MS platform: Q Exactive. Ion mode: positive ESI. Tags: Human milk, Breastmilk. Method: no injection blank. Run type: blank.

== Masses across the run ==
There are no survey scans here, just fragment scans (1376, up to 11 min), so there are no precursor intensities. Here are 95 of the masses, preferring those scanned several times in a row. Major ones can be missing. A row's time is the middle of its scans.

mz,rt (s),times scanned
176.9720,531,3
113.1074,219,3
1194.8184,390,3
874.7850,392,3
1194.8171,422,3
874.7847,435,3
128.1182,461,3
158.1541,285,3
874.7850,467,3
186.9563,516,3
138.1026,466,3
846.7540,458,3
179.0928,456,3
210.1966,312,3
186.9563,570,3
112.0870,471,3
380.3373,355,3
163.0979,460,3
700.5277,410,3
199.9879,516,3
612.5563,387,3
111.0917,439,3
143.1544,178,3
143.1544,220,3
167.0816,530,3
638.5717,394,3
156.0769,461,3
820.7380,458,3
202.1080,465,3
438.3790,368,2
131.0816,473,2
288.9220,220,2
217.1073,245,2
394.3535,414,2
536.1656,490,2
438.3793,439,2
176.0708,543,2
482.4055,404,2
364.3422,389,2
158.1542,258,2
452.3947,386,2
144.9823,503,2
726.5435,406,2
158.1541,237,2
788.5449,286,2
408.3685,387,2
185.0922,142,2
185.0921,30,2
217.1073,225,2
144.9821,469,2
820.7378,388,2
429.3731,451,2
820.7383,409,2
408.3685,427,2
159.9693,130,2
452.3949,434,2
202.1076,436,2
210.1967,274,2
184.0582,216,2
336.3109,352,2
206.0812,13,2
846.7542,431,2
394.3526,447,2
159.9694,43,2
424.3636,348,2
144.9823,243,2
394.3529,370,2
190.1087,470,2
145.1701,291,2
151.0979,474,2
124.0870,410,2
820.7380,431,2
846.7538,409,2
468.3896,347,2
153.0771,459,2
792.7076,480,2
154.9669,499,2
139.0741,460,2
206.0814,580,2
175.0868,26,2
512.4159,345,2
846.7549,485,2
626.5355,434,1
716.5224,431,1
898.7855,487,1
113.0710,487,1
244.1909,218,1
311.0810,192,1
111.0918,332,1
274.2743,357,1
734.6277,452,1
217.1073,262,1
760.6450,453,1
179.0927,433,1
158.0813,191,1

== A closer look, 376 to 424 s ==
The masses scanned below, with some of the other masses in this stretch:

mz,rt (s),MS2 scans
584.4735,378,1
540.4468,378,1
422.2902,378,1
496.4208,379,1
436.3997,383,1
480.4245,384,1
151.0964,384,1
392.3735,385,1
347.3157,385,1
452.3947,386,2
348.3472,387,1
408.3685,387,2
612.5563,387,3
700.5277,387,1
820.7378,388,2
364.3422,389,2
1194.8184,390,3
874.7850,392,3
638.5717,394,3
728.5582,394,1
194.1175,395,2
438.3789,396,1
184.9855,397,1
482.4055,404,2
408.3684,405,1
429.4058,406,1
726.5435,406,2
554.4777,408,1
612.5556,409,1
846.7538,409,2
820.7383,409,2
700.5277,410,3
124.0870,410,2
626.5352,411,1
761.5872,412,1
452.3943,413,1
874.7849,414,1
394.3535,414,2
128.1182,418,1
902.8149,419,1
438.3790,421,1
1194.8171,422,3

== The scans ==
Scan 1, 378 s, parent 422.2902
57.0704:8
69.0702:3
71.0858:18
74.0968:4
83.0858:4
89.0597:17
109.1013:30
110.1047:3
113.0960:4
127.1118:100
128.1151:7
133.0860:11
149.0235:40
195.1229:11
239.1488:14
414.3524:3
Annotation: Ion C24H40NO5+, likely [M+NH4]+ of C24H36O5; structure open. Estimated probability 0.70.
Ranked candidates for C24H36O5 [M+NH4]+:
CCCCC(CC)COC(=O)c1ccccc1C(=O)OCC(CC)CCC(C)=O (in silico) 11%
not listed 89%
Fragment ions:
57.0704 C4H9+
71.0858 C5H11+
109.1013 C8H13+
127.1118 C8H15O+
149.0235 C8H5O3+
195.1229 C8H19O5+

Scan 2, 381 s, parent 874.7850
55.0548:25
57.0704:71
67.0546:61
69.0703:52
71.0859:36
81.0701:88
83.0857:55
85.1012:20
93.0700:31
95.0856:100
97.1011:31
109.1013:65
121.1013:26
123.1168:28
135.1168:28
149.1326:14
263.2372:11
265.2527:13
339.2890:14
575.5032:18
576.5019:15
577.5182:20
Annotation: Best ion formula, uncertain: C55H104NO6+.
Fragment ions:
55.0548 C4H7+
57.0704 C4H9+
67.0546 C5H7+
69.0703 C5H9+
71.0859 C5H11+
81.0701 C6H9+
83.0857 C6H11+
85.1012 C6H13+
93.0700 C7H9+
95.0856 C7H11+
97.1011 C7H13+
109.1013 C8H13+
121.1013 C9H13+
123.1168 C9H15+
135.1168 C10H15+
149.1326 C11H17+
263.2372 C18H31O+
265.2527 C18H33O+
339.2890 C21H39O3+
575.5032 C37H67O4+
577.5182 C37H69O4+

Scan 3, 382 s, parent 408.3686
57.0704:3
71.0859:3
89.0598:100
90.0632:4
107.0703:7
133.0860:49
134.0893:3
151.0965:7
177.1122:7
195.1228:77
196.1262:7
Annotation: [M+NH4]+ of C22H46O5; a weak lead is 2-[2-[2-(2-tetradecoxyethoxy)ethoxy]ethoxy]ethanol, CCCCCCCCCCCCCCOCCOCCOCCOCCO or something close to it. Estimated probability 0.65. Likely class: Organooxygen compounds.
Fragment ions:
107.0703 C4H11O3+
151.0965 C6H15O4+
195.1228 C8H19O5+

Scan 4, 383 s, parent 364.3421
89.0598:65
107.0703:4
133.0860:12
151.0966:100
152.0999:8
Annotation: [M+NH4]+ of C20H42O4; a weak lead is 2-[2-(2-tetradecoxyethoxy)ethoxy]ethanol, CCCCCCCCCCCCCCOCCOCCOCCO or something close to it. Estimated probability 0.52. Likely class: Organooxygen compounds.
Fragment ions:
151.0966 C6H15O4+

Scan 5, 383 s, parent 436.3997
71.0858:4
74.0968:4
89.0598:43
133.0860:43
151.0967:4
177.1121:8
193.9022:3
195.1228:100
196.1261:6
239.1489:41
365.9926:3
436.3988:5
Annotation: [M+NH4]+ of C24H50O5; a weak lead is 2-[2-[2-(2-hexadecoxyethoxy)ethoxy]ethoxy]ethanol, CCCCCCCCCCCCCCCCOCCOCCOCCOCCO or something close to it. Estimated probability 0.69.
Fragment ions:
71.0858 C5H11+
195.1228 C8H19O5+
436.3988 precursor

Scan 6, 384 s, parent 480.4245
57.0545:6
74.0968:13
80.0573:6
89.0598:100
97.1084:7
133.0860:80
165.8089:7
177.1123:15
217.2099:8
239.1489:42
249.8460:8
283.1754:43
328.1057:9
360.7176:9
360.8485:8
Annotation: [M+NH4]+ of C26H54O6; a weak lead is 2-[2-[2-[2-(2-hexadecoxyethoxy)ethoxy]ethoxy]ethoxy]ethanol, CCCCCCCCCCCCCCCCOCCOCCOCCOCCOCCO or something close to it. Estimated probability 0.67. Likely class: Organooxygen compounds.
Fragment ions:
239.1489 C10H23O6+

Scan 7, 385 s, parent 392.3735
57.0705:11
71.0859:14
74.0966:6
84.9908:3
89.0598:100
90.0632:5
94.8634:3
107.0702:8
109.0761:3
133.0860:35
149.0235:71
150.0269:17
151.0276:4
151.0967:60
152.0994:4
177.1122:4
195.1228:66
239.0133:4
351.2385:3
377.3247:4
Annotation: [M+NH4]+ of C22H46O4; a weak lead is 2-[2-(2-hexadecoxyethoxy)ethoxy]ethanol, CCCCCCCCCCCCCCCCOCCOCCOCCO or something close to it. Estimated probability 0.54.
Fragment ions:
57.0705 C4H9+
71.0859 C5H11+
107.0702 C4H11O3+
151.0967 C6H15O4+

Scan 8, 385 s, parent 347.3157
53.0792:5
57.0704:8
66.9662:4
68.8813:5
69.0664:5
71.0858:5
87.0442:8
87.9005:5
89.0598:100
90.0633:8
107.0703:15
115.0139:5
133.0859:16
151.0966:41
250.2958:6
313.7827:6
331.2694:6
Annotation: Appears at about the same time as scan 4, and together they fit one molecule, C20H42O4, as [M+NH4]+ there and [M+H]+ here. Likely 2-[2-(2-tetradecoxyethoxy)ethoxy]ethanol, CCCCCCCCCCCCCCOCCOCCOCCO or a close isomer (C20H42O4, [M+H]+). Estimated probability 0.72. Likely class: Organooxygen compounds.
Fragment ions:
57.0704 C4H9+
71.0858 C5H11+
87.0442 C4H7O2+
107.0703 C4H11O3+
151.0966 C6H15O4+

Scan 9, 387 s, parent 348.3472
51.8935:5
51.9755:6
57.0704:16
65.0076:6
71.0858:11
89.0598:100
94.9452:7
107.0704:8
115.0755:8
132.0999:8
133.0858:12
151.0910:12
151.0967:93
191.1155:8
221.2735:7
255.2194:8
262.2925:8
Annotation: Ion C20H46NO3+, likely [M+NH4]+ of C20H42O3; structure open. Estimated probability 0.79.
Fragment ions:
57.0704 C4H9+
71.0858 C5H11+
107.0704 C4H11O3+
115.0755 C6H11O2+

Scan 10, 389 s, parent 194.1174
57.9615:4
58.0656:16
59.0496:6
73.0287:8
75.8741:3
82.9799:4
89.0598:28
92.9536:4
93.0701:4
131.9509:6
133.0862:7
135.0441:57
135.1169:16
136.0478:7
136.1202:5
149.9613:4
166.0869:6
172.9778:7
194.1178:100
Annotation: Best ion formula, uncertain: C11H16NO2+. Estimated probability 0.80.
Fragment ions:
58.0656 C3H8N+
59.0496 C3H7O+
73.0287 C3H5O2+
93.0701 C7H9+
135.0441 C8H7O2+ loss of C3H9N
135.1169 C10H15+ loss of CHNO2
166.0869 C9H12NO2+ loss of C2H4
194.1178 precursor

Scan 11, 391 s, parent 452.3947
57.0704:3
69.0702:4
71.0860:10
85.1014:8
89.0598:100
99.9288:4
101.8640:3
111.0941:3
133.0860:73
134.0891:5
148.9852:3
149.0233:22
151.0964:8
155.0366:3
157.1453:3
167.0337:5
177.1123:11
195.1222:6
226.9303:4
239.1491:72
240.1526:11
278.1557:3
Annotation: Likely CCCCCCCCCCCCCCOCCOCCOCCOCCOCCO or a close isomer (C24H50O6, [M+NH4]+). Estimated probability 0.73. Likely class: Organooxygen compounds.
Fragment ions:
71.0860 C5H11+
85.1014 C6H13+
151.0964 C6H15O4+
195.1222 C8H19O5+
239.1491 C10H23O6+

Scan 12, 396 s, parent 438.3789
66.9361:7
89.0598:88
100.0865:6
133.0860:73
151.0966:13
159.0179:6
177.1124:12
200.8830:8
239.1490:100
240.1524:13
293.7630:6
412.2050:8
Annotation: Ion C23H52NO6+, likely [M+NH4]+ of C23H48O6; structure open. Estimated probability 0.89. Likely class: Organooxygen compounds.
Ranked candidates for C23H48O6 [M+NH4]+:
2-[2-[2-[2-(2-tridecoxyethoxy)ethoxy]ethoxy]ethoxy]ethanol, CCCCCCCCCCCCCOCCOCCOCCOCCOCCO 13%
CCCCCCCCCCCC(C)OCCOCCOCCOCCOCCO (in silico) 8%
CCCCCCCC(CCCCC)OCCOCCOCCOCCOCCO 3%
not listed 76%
Fragment ions:
151.0966 C6H15O4+
239.1490 C10H23O6+

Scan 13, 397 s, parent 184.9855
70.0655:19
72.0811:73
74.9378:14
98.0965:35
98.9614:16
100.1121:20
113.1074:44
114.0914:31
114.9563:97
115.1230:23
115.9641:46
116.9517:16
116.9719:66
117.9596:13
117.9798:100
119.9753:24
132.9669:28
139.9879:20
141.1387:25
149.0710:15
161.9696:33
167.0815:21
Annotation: Likely inorganic or metal-containing ion. A better scan would help confirm this. Estimated probability 0.78.

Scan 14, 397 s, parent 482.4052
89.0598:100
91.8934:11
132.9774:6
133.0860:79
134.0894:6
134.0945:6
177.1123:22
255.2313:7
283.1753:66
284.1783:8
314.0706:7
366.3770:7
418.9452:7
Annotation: Ion C25H56NO7+, likely [M+NH4]+ of C25H52O7; structure open. Estimated probability 0.86. Likely class: Organooxygen compounds.
Ranked candidates for C25H52O7 [M+NH4]+:
CCCCCCCCCCCCCOCCOCCOCCOCCOCCOCCO 27%
CCCCCCCCCCCC(C)OCCOCCOCCOCCOCCOCCO (in silico) 8%
not listed 65%
Fragment ions:
255.2313 C16H31O2+
283.1753 C12H27O7+

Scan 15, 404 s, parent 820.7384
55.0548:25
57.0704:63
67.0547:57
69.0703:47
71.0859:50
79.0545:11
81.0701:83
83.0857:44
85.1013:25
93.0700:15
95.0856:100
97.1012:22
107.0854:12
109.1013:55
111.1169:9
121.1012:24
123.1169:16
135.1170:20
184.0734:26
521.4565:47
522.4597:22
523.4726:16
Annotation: Ion C51H98NO6+, likely [M+NH4]+ of C51H94O6; structure open. Estimated probability 0.78.
Fragment ions:
55.0548 C4H7+
57.0704 C4H9+
67.0547 C5H7+
69.0703 C5H9+
71.0859 C5H11+
79.0545 C6H7+
81.0701 C6H9+
83.0857 C6H11+
85.1013 C6H13+
93.0700 C7H9+
95.0856 C7H11+
97.1012 C7H13+
107.0854 C8H11+
109.1013 C8H13+
111.1169 C8H15+
121.1012 C9H13+
123.1169 C9H15+
135.1170 C10H15+
521.4565 C33H61O4+
523.4726 C33H63O4+

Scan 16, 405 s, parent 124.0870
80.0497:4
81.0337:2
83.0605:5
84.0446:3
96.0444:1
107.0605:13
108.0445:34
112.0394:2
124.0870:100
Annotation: Ion C6H10N3+, likely [M+H]+ of C6H9N3; structure open.

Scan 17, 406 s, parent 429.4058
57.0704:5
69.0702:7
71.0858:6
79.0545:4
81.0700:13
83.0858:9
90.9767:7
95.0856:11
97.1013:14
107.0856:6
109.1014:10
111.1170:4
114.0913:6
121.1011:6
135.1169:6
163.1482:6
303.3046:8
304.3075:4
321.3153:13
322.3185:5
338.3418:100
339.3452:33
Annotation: The ion is C25H53N2O3+. A better scan would help confirm this. Estimated probability 0.94.
Fragment ions:
57.0704 C4H9+
69.0702 C5H9+
71.0858 C5H11+
79.0545 C6H7+
81.0700 C6H9+
83.0858 C6H11+
95.0856 C7H11+
97.1013 C7H13+
107.0856 C8H11+
109.1014 C8H13+
111.1170 C8H15+
114.0913 C6H12NO+
121.1011 C9H13+
135.1169 C10H15+
163.1482 C12H19+
303.3046 C22H39+
321.3153 C22H41O+
338.3418 C22H44NO+ loss of C3H9NO2

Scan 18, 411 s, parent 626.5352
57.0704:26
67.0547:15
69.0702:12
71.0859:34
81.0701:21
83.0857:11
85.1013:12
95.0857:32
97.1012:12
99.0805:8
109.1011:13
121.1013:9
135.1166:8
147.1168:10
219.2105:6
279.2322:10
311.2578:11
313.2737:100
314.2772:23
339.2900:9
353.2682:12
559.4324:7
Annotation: Ion C37H72NO6+, likely [M+NH4]+ of C37H68O6; structure open. Estimated probability 0.99. Likely class: Glycerolipids.
Fragment ions:
57.0704 C4H9+
67.0547 C5H7+
69.0702 C5H9+
71.0859 C5H11+
81.0701 C6H9+
83.0857 C6H11+
85.1013 C6H13+
95.0857 C7H11+
97.1012 C7H13+
99.0805 C6H11O+
109.1011 C8H13+
121.1013 C9H13+
135.1166 C10H15+
147.1168 C11H15+
219.2105 C16H27+
279.2322 C18H31O2+
311.2578 C19H35O3+
313.2737 C19H37O3+
339.2900 C21H39O3+
353.2682 C21H37O4+

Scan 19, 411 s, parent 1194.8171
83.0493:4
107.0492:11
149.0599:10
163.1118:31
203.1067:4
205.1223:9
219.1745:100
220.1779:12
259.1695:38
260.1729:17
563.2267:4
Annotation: Likely Antioxidant 1010, CC(C)(C)c1cc(CCC(=O)OCC(COC(=O)CCc2cc(C(C)(C)C)c(O)c(C(C)(C)C)c2)(COC(=O)CCc2cc(C(C)(C)C)c(O)c(C(C)(C)C)c2)COC(=O)CCc2cc(C(C)(C)C)c(O)c(C(C)(C)C)c2)cc(C(C)(C)C)c1O (C73H108O12, [M+NH4]+). Estimated probability 0.73.
Ranked candidates for C73H108O12 [M+NH4]+:
Antioxidant 1010, CC(C)(C)c1cc(CCC(=O)OCC(COC(=O)CCc2cc(C(C)(C)C)c(O)c(C(C)(C)C)c2)(COC(=O)CCc2cc(C(C)(C)C)c(O)c(C(C)(C)C)c2)COC(=O)CCc2cc(C(C)(C)C)c(O)c(C(C)(C)C)c2)cc(C(C)(C)C)c1O 73%
not listed 27%
Fragment ions:
83.0493 C5H7O+
107.0492 C7H7O+ hydroxybenzyl
149.0599 C9H9O2+
163.1118 C11H15O+
203.1067 C13H15O2+
205.1223 C13H17O2+
219.1745 C15H23O+ from *Cc1cc(C(C)(C)C)c(O)c(C(C)(C)C)c1
259.1695 C17H23O2+

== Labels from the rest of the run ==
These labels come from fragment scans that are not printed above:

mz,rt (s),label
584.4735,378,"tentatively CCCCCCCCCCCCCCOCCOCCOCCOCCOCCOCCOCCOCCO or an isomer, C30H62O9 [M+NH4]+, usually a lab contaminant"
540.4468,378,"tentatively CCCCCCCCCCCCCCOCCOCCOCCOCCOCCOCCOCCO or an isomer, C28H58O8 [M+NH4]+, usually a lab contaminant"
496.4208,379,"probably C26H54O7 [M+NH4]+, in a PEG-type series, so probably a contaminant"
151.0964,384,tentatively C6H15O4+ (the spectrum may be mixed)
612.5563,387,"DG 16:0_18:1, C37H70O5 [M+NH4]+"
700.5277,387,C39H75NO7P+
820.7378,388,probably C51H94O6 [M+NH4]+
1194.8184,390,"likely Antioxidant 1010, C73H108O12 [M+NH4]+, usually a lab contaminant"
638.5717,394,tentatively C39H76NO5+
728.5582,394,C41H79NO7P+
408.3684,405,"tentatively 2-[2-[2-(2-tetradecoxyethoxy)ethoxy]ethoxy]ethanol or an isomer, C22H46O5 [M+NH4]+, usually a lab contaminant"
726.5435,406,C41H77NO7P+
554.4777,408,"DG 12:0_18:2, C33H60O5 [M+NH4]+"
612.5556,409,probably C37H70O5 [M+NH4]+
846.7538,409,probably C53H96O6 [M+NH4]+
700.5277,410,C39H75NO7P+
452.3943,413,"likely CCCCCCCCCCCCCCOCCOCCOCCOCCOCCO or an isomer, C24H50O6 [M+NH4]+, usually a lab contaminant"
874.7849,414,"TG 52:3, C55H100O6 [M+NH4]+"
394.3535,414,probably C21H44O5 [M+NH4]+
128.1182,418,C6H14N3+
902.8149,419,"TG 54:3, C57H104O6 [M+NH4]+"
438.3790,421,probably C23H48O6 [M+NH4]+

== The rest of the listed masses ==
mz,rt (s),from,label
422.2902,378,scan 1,probably C24H36O5 [M+NH4]+
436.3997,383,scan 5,"tentatively 2-[2-[2-(2-hexadecoxyethoxy)ethoxy]ethoxy]ethanol or an isomer, C24H50O5 [M+NH4]+, usually a lab contaminant"
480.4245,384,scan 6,"tentatively 2-[2-[2-[2-(2-hexadecoxyethoxy)ethoxy]ethoxy]ethoxy]ethanol or an isomer, C26H54O6 [M+NH4]+, usually a lab contaminant"
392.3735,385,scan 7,"tentatively 2-[2-(2-hexadecoxyethoxy)ethoxy]ethanol or an isomer, C22H46O4 [M+NH4]+, usually a lab contaminant"
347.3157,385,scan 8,"likely 2-[2-(2-tetradecoxyethoxy)ethoxy]ethanol or an isomer, C20H42O4 [M+H]+, usually a lab contaminant"
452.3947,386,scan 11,"likely CCCCCCCCCCCCCCOCCOCCOCCOCCOCCO or an isomer, C24H50O6 [M+NH4]+, usually a lab contaminant"
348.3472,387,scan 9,probably C20H42O3 [M+NH4]+
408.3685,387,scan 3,"tentatively 2-[2-[2-(2-tetradecoxyethoxy)ethoxy]ethoxy]ethanol or an isomer, C22H46O5 [M+NH4]+, usually a lab contaminant"
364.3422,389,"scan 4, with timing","probably [M+NH4]+ of the molecule that gives 347.3157 (likely 2-[2-(2-tetradecoxyethoxy)ethoxy]ethanol or an isomer), usually a lab contaminant"
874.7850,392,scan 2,tentatively C55H104NO6+
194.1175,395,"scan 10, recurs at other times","tentatively C11H16NO2+ (perhaps background, or a peak's tail)"
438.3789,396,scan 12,probably C23H48O6 [M+NH4]+
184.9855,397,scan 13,probably an inorganic or metal-containing ion
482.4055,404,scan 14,probably C25H52O7 [M+NH4]+
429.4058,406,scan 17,probably C25H53N2O3+
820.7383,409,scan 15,probably C51H94O6 [M+NH4]+
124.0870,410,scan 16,probably C6H9N3 [M+H]+
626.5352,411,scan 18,probably C37H68O6 [M+NH4]+
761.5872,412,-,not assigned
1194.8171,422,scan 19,"likely Antioxidant 1010, C73H108O12 [M+NH4]+, usually a lab contaminant"

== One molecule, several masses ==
- At 385 s, 2 masses probably come from one molecule, likely 2-[2-(2-tetradecoxyethoxy)ethoxy]ethanol or an isomer (C20H42O4), usually a lab contaminant: 347.3157 [M+H]+ and 364.3422 [M+NH4]+.